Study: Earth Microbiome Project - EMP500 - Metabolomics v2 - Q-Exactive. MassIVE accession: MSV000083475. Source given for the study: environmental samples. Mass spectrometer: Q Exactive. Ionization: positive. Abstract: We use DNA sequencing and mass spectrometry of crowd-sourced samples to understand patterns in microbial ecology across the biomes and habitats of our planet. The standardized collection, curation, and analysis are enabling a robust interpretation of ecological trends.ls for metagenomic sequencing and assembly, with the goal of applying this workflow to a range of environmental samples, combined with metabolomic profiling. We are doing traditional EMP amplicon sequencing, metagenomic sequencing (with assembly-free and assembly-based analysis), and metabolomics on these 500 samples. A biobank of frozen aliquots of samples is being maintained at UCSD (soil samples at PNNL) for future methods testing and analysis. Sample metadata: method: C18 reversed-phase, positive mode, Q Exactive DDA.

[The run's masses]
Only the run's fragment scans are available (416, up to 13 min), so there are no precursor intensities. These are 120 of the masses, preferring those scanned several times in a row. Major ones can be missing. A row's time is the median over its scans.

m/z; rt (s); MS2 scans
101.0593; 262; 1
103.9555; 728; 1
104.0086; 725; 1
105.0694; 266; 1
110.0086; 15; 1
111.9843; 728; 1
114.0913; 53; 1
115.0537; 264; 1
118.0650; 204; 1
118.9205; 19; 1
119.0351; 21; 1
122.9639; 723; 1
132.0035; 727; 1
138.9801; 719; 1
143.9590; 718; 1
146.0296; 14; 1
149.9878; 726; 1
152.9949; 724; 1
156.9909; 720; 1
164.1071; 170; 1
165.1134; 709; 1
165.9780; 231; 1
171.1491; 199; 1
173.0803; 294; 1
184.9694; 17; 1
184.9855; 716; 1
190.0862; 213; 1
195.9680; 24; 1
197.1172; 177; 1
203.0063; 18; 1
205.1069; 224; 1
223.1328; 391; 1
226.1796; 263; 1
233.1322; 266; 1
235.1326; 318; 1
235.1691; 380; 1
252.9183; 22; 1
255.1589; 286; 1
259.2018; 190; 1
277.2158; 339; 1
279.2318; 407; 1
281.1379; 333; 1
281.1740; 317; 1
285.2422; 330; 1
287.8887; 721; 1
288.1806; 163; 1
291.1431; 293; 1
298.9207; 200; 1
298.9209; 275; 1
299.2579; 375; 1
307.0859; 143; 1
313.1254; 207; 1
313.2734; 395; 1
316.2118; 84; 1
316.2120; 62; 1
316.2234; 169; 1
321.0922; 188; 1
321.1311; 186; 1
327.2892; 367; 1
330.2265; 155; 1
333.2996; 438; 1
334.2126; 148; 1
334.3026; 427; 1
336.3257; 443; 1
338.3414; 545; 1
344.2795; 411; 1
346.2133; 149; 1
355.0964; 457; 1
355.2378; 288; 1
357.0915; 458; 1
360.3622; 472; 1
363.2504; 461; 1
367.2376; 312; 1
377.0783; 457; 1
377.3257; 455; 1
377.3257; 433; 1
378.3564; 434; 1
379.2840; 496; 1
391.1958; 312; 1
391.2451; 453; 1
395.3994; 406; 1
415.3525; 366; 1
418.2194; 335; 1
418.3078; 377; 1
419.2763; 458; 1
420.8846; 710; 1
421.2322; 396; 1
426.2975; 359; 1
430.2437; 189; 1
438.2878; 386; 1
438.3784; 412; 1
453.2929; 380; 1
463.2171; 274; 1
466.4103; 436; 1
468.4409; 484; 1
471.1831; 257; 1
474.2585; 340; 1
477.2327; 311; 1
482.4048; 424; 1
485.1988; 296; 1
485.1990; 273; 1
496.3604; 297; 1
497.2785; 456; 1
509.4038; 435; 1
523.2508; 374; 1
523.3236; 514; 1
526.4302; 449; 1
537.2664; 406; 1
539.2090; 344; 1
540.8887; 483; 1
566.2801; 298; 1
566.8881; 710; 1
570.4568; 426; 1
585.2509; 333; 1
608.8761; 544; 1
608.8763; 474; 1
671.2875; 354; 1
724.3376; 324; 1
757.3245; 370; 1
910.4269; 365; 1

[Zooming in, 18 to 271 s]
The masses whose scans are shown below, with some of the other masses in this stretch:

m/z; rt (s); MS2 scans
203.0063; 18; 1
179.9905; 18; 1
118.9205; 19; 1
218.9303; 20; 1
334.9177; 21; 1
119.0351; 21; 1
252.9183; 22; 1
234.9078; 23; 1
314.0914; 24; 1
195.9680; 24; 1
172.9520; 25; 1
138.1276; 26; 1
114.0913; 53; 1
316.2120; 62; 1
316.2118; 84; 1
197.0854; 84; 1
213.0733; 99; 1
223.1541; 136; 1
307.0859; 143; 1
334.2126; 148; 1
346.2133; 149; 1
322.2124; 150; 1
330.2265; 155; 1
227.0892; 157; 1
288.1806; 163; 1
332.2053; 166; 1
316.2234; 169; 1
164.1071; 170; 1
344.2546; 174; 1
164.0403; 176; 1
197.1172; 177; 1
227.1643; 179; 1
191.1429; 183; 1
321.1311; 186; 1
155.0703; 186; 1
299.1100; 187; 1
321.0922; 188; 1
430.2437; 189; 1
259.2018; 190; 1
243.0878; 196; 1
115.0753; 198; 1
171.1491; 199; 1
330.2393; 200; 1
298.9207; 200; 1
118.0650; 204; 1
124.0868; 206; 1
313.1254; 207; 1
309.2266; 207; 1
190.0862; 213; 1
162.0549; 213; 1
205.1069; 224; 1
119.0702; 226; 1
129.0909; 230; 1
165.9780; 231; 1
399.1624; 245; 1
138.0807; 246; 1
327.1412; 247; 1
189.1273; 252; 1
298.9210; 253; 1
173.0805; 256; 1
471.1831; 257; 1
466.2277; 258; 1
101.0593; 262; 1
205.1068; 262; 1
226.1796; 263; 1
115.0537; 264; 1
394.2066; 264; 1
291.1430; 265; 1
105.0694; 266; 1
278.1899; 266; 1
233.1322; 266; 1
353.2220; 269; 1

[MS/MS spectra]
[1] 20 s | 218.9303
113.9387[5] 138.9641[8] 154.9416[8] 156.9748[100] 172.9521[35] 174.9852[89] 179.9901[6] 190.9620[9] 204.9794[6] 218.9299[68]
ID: Likely inorganic or metal-containing ion. Confidence 0.65.

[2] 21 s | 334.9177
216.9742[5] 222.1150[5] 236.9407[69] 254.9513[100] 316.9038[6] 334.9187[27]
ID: Likely inorganic or metal-containing ion. Confidence 0.80.

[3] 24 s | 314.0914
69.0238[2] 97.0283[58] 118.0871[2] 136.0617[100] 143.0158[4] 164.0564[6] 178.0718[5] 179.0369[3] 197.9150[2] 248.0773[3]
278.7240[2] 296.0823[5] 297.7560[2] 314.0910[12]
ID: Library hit: 5'-Deoxy-5'-(methylsulfinyl)adenosine; C11H15N5O4S; [M+H]+; CS(=O)CC1OC(n2cnc3c(N)ncnc32)C(O)C1O.
Annotated peaks:
314.0910 = C11H16N5O4S+ (precursor)
178.0718 = C7H8N5O+
164.0564 = C6H6N5O+
143.0158 = C6H7O2S+
136.0617 = C5H6N5+ protonated adenine
97.0283 = C5H5O2+

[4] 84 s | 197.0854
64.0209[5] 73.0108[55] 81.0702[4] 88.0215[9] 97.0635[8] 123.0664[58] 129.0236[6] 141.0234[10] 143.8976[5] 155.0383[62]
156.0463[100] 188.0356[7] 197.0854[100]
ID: Ion C8H13N4S+, likely [M+H]+ of C8H12N4S; structure open. Confidence 0.94.
Annotated peaks:
197.0854 = C8H13N4S+ (precursor)
156.0463 = C5H8N4S+•
155.0383 = C5H7N4S+
141.0234 = C4H5N4S+
123.0664 = C5H7N4+
88.0215 = C3H6NS+
81.0702 = C6H9+
73.0108 = C3H5S+
64.0209 = CH6NS+
Ranked candidates for C8H12N4S [M+H]+:
C=CCSc1nnc(N)n1CC=C (in silico), p=17%
C=CCNc1n[nH]c(=S)n1CC=C, p=4%
not listed, p=79%

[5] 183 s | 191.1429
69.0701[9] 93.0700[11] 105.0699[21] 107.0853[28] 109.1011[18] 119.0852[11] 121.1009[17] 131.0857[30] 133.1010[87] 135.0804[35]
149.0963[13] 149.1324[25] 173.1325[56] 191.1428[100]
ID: The ion is C13H19O+. Confidence 1.00.
Annotated peaks:
191.1428 = C13H19O+ (precursor)
173.1325 = C13H17+
149.1324 = C11H17+
149.0963 = C10H13O+
135.0804 = C9H11O+
133.1010 = C10H13+
131.0857 = C10H11+
121.1009 = C9H13+
119.0852 = C9H11+
109.1011 = C8H13+
107.0853 = C8H11+
105.0699 = C8H9+
93.0700 = C7H9+
69.0701 = C5H9+

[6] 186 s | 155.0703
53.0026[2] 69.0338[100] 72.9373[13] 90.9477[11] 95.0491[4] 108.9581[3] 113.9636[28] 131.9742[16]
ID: The ion is C8H11O3+. This ion alone may not settle the call. Confidence 0.95.
Annotated peaks:
69.0338 = C4H5O+

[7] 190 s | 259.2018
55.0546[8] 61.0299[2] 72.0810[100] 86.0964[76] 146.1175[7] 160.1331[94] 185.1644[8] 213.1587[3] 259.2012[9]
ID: Ion C13H27N2O3+, likely [M+H]+ of C13H26N2O3; structure open. Confidence 1.00. Class: Carboxylic acids and derivatives.
Annotated peaks:
259.2012 = C13H27N2O3+ (precursor)
185.1644 = C10H21N2O+
160.1331 = C8H18NO2+
146.1175 = C7H16NO2+
86.0964 = C5H12N+
72.0810 = C4H10N+
55.0546 = C4H7+
Ranked candidates for C13H26N2O3 [M+H]+:
CCOC(=O)C(NC(=O)C(N)C(C)C)C(C)CC (in silico), p=13%
not listed, p=87%

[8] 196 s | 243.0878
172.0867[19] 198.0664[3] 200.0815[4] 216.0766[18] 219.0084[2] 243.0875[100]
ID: [M+H]+ of C12H10N4O2: lumichrome, Cc1cc2nc3[nH]c(=O)[nH]c(=O)c3nc2cc1C. Confidence 0.95.
Annotated peaks:
243.0875 = C12H11N4O2+ (precursor)
216.0766 = C11H10N3O2+
200.0815 = C11H10N3O+
198.0664 = C11H8N3O+
172.0867 = C10H10N3+
Ranked candidates for C12H10N4O2 [M+H]+:
lumichrome, Cc1cc2nc3[nH]c(=O)[nH]c(=O)c3nc2cc1C, p=95%
not listed, p=5%

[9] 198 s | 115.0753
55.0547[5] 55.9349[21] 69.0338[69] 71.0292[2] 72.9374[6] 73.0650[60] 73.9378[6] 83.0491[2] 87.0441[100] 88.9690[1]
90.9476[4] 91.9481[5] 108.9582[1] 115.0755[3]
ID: The ion is C6H11O2+. Confidence 0.99.
Annotated peaks:
115.0755 = C6H11O2+ (precursor)
87.0441 = C4H7O2+
73.0650 = C4H9O+
69.0338 = C4H5O+
55.0547 = C4H7+

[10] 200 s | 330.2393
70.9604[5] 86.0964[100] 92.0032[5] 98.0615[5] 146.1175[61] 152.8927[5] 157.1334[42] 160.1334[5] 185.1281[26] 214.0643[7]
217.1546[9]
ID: Ion C16H32N3O4+, likely [M+H]+ of C16H31N3O4; structure open. Confidence 0.98.
Annotated peaks:
217.1546 = C10H21N2O3+
185.1281 = C9H17N2O2+
160.1334 = C8H18NO2+
157.1334 = C8H17N2O+
146.1175 = C7H16NO2+
86.0964 = C5H12N+

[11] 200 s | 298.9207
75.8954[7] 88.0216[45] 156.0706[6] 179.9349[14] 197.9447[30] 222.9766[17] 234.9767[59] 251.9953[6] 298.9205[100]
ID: Likely inorganic or metal-containing ion. Confidence 0.80.

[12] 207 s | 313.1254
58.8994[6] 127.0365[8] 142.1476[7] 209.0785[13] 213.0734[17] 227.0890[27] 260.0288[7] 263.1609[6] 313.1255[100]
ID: Ion C13H22NaO7+, likely [M+Na]+ of C13H22O7; structure open. Confidence 0.95.
Annotated peaks:
313.1255 = C13H22NaO7+ (precursor)
227.0890 = C9H16NaO5+
213.0734 = C8H14NaO5+
209.0785 = C9H14NaO4+
127.0365 = C4H8NaO3+
Ranked candidates for C13H22O7 [M+Na]+:
COC(=O)CC(C)OC(=O)CC(C)OC(=O)CC(C)O, p=13%
not listed, p=87%

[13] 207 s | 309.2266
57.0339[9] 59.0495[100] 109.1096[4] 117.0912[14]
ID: Ion C15H33O6+, likely [M+H]+ of C15H32O6; structure open. Confidence 1.00.
Annotated peaks:
117.0912 = C6H13O2+
59.0495 = C3H7O+
57.0339 = C3H5O+
Ranked candidates for C15H32O6 [M+H]+:
PPG (5), CC(O)COC(C)COC(C)COC(C)COC(C)CO, p=28%
CC(O)COCC(C)OC(C)COCC(C)OC(C)CO, p=8%
CC(O)COC(C)COCC(C)OCC(C)OCC(C)O, p=4%
OCCCOCCCOCCCOCCCOCCCO, p=3%
not listed, p=57%

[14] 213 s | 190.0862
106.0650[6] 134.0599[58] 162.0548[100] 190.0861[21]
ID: Ion C11H12NO2+, likely [M+H]+ of C11H11NO2; structure open. Confidence 0.94.
Annotated peaks:
190.0861 = C11H12NO2+ (precursor)
162.0548 = C9H8NO2+
134.0599 = C8H8NO+
106.0650 = C7H8N+
Ranked candidates for C11H11NO2 [M+H]+:
6-ethoxy-1H-quinolin-4-one, CCOc1ccc2[nH]ccc(=O)c2c1, p=38%
6-ethoxy-1H-quinolin-2-one, CCOc1ccc2[nH]c(=O)ccc2c1, p=3%
not listed, p=59%

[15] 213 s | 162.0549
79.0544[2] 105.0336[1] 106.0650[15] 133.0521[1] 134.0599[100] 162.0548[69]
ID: The ion is C9H8NO2+. Confidence 1.00.
Annotated peaks:
162.0548 = C9H8NO2+ (precursor)
134.0599 = C8H8NO+
106.0650 = C7H8N+

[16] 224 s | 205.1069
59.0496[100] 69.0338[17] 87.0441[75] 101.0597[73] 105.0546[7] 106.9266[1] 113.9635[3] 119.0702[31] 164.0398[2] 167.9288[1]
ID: Ion C9H17O5+, likely [M+H]+ of C9H16O5; structure open. Confidence 0.98.
Annotated peaks:
119.0702 = C5H11O3+
105.0546 = C4H9O3+
101.0597 = C5H9O2+
87.0441 = C4H7O2+
69.0338 = C4H5O+
59.0496 = C3H7O+
Ranked candidates for C9H16O5 [M+H]+:
[(2R)-4-methoxy-4-oxobutan-2-yl] (3R)-3-hydroxybutanoate, COC(=O)CC(C)OC(=O)CC(C)O (in silico), p=11%
not listed, p=89%

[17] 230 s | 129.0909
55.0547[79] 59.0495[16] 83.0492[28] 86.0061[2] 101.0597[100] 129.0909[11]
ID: The ion is C7H13O2+. Confidence 1.00.
Annotated peaks:
129.0909 = C7H13O2+ (precursor)
101.0597 = C5H9O2+
83.0492 = C5H7O+
59.0495 = C3H7O+
55.0547 = C4H7+
Ranked candidates for C7H12O2 [M+H]+:
Ethyl 4-pentenoate, C=CCCC(=O)OCC, p=16%
Ethyl 2-methylbut-2-enoate, CC=C(C)C(=O)OCC, p=4%
not listed, p=80%

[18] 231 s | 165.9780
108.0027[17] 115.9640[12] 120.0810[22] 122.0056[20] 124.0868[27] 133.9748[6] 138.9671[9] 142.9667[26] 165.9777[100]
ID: Losses from the precursor: HCN to 138.9671.

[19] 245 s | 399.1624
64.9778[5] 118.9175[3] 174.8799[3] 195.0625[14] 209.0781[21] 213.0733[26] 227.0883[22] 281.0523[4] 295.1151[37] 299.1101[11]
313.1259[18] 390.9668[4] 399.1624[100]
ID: Ion C17H28NaO9+, likely [M+Na]+ of C17H28O9; structure open. Confidence 0.99. Class: Carboxylic acids and derivatives.
Annotated peaks:
399.1624 = C17H28NaO9+ (precursor)
313.1259 = C13H22NaO7+
299.1101 = C12H20NaO7+
295.1151 = C13H20NaO6+
227.0883 = C9H16NaO5+
213.0733 = C8H14NaO5+
209.0781 = C9H14NaO4+
195.0625 = C8H12NaO4+
Ranked candidates for C17H28O9 [M+Na]+:
COC(=O)CC(C)OC(=O)CC(C)OC(=O)CC(C)OC(=O)CC(C)O (in silico), p=20%
not listed, p=80%

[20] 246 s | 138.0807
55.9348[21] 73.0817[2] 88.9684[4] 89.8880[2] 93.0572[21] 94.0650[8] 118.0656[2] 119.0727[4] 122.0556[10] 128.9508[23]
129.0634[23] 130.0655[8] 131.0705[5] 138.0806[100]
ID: Unknown.

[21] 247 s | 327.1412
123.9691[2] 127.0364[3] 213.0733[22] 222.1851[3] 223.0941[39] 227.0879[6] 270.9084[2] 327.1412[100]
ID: Ion C14H24NaO7+, likely [M+Na]+ of C14H24O7; structure open. Confidence 0.97.
Annotated peaks:
327.1412 = C14H24NaO7+ (precursor)
227.0879 = C9H16NaO5+
223.0941 = C10H16NaO4+
213.0733 = C8H14NaO5+
127.0364 = C4H8NaO3+
Ranked candidates for C14H24O7 [M+Na]+:
CCOC(=O)CC(C)OC(=O)CC(C)OC(=O)CC(C)O, p=23%
6-[4-(4-hydroxybutanoyloxy)butanoyloxy]hexanoic acid, O=C(O)CCCCCOC(=O)CCCOC(=O)CCCO, p=3%
not listed, p=74%

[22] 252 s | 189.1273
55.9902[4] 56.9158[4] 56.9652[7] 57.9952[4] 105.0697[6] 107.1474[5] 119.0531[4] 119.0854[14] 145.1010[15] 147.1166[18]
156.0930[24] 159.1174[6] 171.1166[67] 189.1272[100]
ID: The ion is C13H17O+. Confidence 1.00.
Annotated peaks:
189.1272 = C13H17O+ (precursor)
171.1166 = C13H15+
159.1174 = C12H15+
156.0930 = C12H12+•
147.1166 = C11H15+
145.1010 = C11H13+
119.0854 = C9H11+
105.0697 = C8H9+

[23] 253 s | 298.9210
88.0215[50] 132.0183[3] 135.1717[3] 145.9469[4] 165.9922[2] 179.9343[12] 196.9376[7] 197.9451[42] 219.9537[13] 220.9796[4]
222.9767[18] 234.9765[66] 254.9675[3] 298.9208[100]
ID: Likely inorganic or metal-containing ion. Confidence 0.80.

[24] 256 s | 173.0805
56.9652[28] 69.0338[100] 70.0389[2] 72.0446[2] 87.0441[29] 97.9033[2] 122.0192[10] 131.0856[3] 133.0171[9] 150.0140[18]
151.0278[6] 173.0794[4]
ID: The ion is C8H13O4+. Confidence 0.98.
Annotated peaks:
173.0794 = C8H13O4+ (precursor)
87.0441 = C4H7O2+
69.0338 = C4H5O+

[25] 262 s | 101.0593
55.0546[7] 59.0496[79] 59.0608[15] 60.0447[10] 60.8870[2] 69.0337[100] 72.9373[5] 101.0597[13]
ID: The ion is C5H9O2+. Confidence 0.99.
Annotated peaks:
101.0597 = C5H9O2+ (precursor)
69.0337 = C4H5O+
59.0496 = C3H7O+
55.0546 = C4H7+

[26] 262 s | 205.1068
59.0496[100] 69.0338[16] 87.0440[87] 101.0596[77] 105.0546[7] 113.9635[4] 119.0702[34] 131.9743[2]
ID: Ion C9H17O5+, likely [M+H]+ of C9H16O5; structure open. Confidence 0.98.
Annotated peaks:
119.0702 = C5H11O3+
105.0546 = C4H9O3+
101.0596 = C5H9O2+
87.0440 = C4H7O2+
69.0338 = C4H5O+
59.0496 = C3H7O+
Ranked candidates for C9H16O5 [M+H]+:
[(2R)-4-methoxy-4-oxobutan-2-yl] (3R)-3-hydroxybutanoate, COC(=O)CC(C)OC(=O)CC(C)O (in silico), p=11%
not listed, p=89%

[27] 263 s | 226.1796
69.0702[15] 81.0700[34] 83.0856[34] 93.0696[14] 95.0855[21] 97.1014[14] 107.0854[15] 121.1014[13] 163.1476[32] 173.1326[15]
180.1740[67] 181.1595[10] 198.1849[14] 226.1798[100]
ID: The ion is C13H24NO2+. Confidence 1.00.
Annotated peaks:
226.1798 = C13H24NO2+ (precursor)
198.1849 = C12H24NO+
181.1595 = C12H21O+
180.1740 = C12H22N+
173.1326 = C13H17+
163.1476 = C12H19+
121.1014 = C9H13+
107.0854 = C8H11+
97.1014 = C7H13+
95.0855 = C7H11+
93.0696 = C7H9+
83.0856 = C6H11+
81.0700 = C6H9+
69.0702 = C5H9+

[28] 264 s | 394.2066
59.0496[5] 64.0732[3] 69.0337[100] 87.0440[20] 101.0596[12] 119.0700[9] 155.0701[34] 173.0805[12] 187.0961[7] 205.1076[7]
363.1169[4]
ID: Ion C17H32NO9+, likely [M+NH4]+ of C17H28O9; structure open. Confidence 0.97.
Annotated peaks:
205.1076 = C9H17O5+
187.0961 = C9H15O4+
173.0805 = C8H13O4+
155.0701 = C8H11O3+
119.0700 = C5H11O3+
101.0596 = C5H9O2+
87.0440 = C4H7O2+
69.0337 = C4H5O+
59.0496 = C3H7O+
Ranked candidates for C17H28O9 [M+NH4]+:
COC(=O)CC(C)OC(=O)CC(C)OC(=O)CC(C)OC(=O)CC(C)O (in silico), p=18%
not listed, p=82%

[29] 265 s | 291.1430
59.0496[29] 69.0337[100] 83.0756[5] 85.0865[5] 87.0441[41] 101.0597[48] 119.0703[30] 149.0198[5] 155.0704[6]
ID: Ion C13H23O7+, likely [M+H]+ of C13H22O7; structure open. Confidence 0.99.
Annotated peaks:
155.0704 = C8H11O3+
119.0703 = C5H11O3+
101.0597 = C5H9O2+
87.0441 = C4H7O2+
69.0337 = C4H5O+
59.0496 = C3H7O+
Ranked candidates for C13H22O7 [M+H]+:
COC(=O)CC(C)OC(=O)CC(C)OC(=O)CC(C)O, p=37%
3-[3-(4-hydroxybutanoyloxy)pentanoyloxy]butanoic acid, CCC(CC(=O)OC(C)CC(=O)O)OC(=O)CCCO, p=4%
not listed, p=59%

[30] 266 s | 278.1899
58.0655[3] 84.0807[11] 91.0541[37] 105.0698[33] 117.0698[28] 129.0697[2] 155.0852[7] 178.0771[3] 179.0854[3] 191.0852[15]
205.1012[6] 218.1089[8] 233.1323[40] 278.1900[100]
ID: Neutral formula C20H23N ([M+H]+); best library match Amitriptyline, SMILES CN(C)CCC=C1c2ccccc2CCc2ccccc21.
Annotated peaks:
278.1900 = C20H24N+ (precursor)
233.1323 = C18H17+
218.1089 = C17H14+•
205.1012 = C16H13+
191.0852 = C15H11+
179.0854 = C14H11+
155.0852 = C12H11+
129.0697 = C10H9+
117.0698 = C9H9+
105.0698 = C8H9+
91.0541 = C7H7+ benzyl/tropylium
84.0807 = C5H10N+
58.0655 = C3H8N+ dimethyliminium

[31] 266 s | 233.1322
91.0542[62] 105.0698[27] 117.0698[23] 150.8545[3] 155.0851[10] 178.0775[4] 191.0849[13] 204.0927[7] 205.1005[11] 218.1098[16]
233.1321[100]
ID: The ion is C18H17+. Confidence 1.00.
Annotated peaks:
233.1321 = C18H17+ (precursor)
218.1098 = C17H14+•
205.1005 = C16H13+
204.0927 = C16H12+•
191.0849 = C15H11+
155.0851 = C12H11+
117.0698 = C9H9+
105.0698 = C8H9+
91.0542 = C7H7+

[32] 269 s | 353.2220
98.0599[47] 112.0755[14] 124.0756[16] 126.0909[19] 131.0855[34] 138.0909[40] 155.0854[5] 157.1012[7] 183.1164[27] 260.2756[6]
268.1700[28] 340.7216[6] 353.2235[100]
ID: The ion is C22H29N2O2+. Confidence 0.99.
Annotated peaks:
353.2235 = C22H29N2O2+ (precursor)
268.1700 = C18H22NO+
183.1164 = C14H15+
157.1012 = C12H13+
155.0854 = C12H11+
138.0909 = C8H12NO+
131.0855 = C10H11+
126.0909 = C7H12NO+
124.0756 = C7H10NO+
112.0755 = C6H10NO+
98.0599 = C5H8NO+

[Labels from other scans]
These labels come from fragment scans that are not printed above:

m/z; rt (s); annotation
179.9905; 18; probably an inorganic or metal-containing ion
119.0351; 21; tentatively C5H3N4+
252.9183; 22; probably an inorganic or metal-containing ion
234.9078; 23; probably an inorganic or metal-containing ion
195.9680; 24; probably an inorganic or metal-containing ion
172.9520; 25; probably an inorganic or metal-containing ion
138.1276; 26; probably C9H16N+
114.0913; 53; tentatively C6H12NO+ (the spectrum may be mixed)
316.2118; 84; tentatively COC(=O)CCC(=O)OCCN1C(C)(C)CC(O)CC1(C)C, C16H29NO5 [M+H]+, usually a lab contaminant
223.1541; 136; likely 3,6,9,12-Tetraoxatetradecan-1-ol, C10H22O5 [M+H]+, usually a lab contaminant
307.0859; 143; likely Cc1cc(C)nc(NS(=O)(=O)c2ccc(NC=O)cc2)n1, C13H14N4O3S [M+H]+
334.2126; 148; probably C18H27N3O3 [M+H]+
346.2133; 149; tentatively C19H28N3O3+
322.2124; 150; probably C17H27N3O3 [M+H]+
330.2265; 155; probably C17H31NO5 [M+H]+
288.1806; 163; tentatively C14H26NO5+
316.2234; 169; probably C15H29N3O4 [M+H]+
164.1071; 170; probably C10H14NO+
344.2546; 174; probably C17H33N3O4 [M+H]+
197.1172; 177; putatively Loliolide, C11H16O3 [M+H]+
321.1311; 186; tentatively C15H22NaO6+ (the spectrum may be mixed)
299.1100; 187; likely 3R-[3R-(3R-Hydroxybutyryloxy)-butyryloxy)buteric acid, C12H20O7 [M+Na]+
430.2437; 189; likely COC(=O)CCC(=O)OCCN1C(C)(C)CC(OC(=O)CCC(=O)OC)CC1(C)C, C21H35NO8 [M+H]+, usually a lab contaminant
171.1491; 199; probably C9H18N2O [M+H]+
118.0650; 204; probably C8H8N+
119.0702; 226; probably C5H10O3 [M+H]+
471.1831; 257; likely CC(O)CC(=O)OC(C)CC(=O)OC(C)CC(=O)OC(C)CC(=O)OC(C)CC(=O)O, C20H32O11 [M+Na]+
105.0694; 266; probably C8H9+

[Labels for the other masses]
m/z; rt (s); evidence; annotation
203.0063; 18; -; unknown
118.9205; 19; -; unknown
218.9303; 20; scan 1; probably an inorganic or metal-containing ion
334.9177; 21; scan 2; probably an inorganic or metal-containing ion
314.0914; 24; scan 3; putatively 5'-Deoxy-5'-(methylsulfinyl)adenosine, C11H15N5O4S [M+H]+
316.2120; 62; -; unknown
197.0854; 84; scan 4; probably C8H12N4S [M+H]+
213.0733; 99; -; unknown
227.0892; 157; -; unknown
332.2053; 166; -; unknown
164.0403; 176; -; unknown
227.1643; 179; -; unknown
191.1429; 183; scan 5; C13H19O+
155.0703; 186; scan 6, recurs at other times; probably C8H11O3+ (perhaps background, or a peak's tail)
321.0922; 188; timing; probably [M+2Na-H]+ of the molecule that gives 299.1100 (C12H20O7)
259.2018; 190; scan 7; probably C13H26N2O3 [M+H]+
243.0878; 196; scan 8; lumichrome, C12H10N4O2 [M+H]+
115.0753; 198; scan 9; C6H11O2+
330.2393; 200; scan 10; probably C16H31N3O4 [M+H]+
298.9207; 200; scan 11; probably an inorganic or metal-containing ion
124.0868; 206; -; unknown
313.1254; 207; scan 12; probably C13H22O7 [M+Na]+
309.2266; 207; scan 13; probably C15H32O6 [M+H]+
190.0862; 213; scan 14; probably C11H11NO2 [M+H]+
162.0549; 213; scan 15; C9H8NO2+
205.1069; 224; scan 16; probably C9H16O5 [M+H]+
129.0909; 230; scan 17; C7H13O2+
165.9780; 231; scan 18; unknown
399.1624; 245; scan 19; probably C17H28O9 [M+Na]+
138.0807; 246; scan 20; unknown
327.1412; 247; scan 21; probably C14H24O7 [M+Na]+
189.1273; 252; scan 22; C13H17O+
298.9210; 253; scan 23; probably an inorganic or metal-containing ion
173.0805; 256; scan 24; C8H13O4+
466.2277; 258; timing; probably [M+NH4]+ of the molecule that gives 471.1831 (C20H32O11)
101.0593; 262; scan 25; C5H9O2+
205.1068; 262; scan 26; probably C9H16O5 [M+H]+
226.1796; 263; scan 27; C13H24NO2+
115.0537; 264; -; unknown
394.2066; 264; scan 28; probably C17H28O9 [M+NH4]+
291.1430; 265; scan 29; probably C13H22O7 [M+H]+
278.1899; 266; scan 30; putatively Amitriptyline, C20H23N [M+H]+
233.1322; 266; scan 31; C18H17+
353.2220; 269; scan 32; C22H29N2O2+

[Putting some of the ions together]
- At 187 s, 2 masses probably come from one molecule, likely 3R-[3R-(3R-Hydroxybutyryloxy)-butyryloxy)buteric acid (C12H20O7): 299.1100 [M+Na]+ and 321.0922 [M+2Na-H]+.
- At 257 s, 2 masses probably come from one molecule, likely CC(O)CC(=O)OC(C)CC(=O)OC(C)CC(=O)OC(C)CC(=O)OC(C)CC(=O)O (C20H32O11): 471.1831 [M+Na]+ and 466.2277 [M+NH4]+.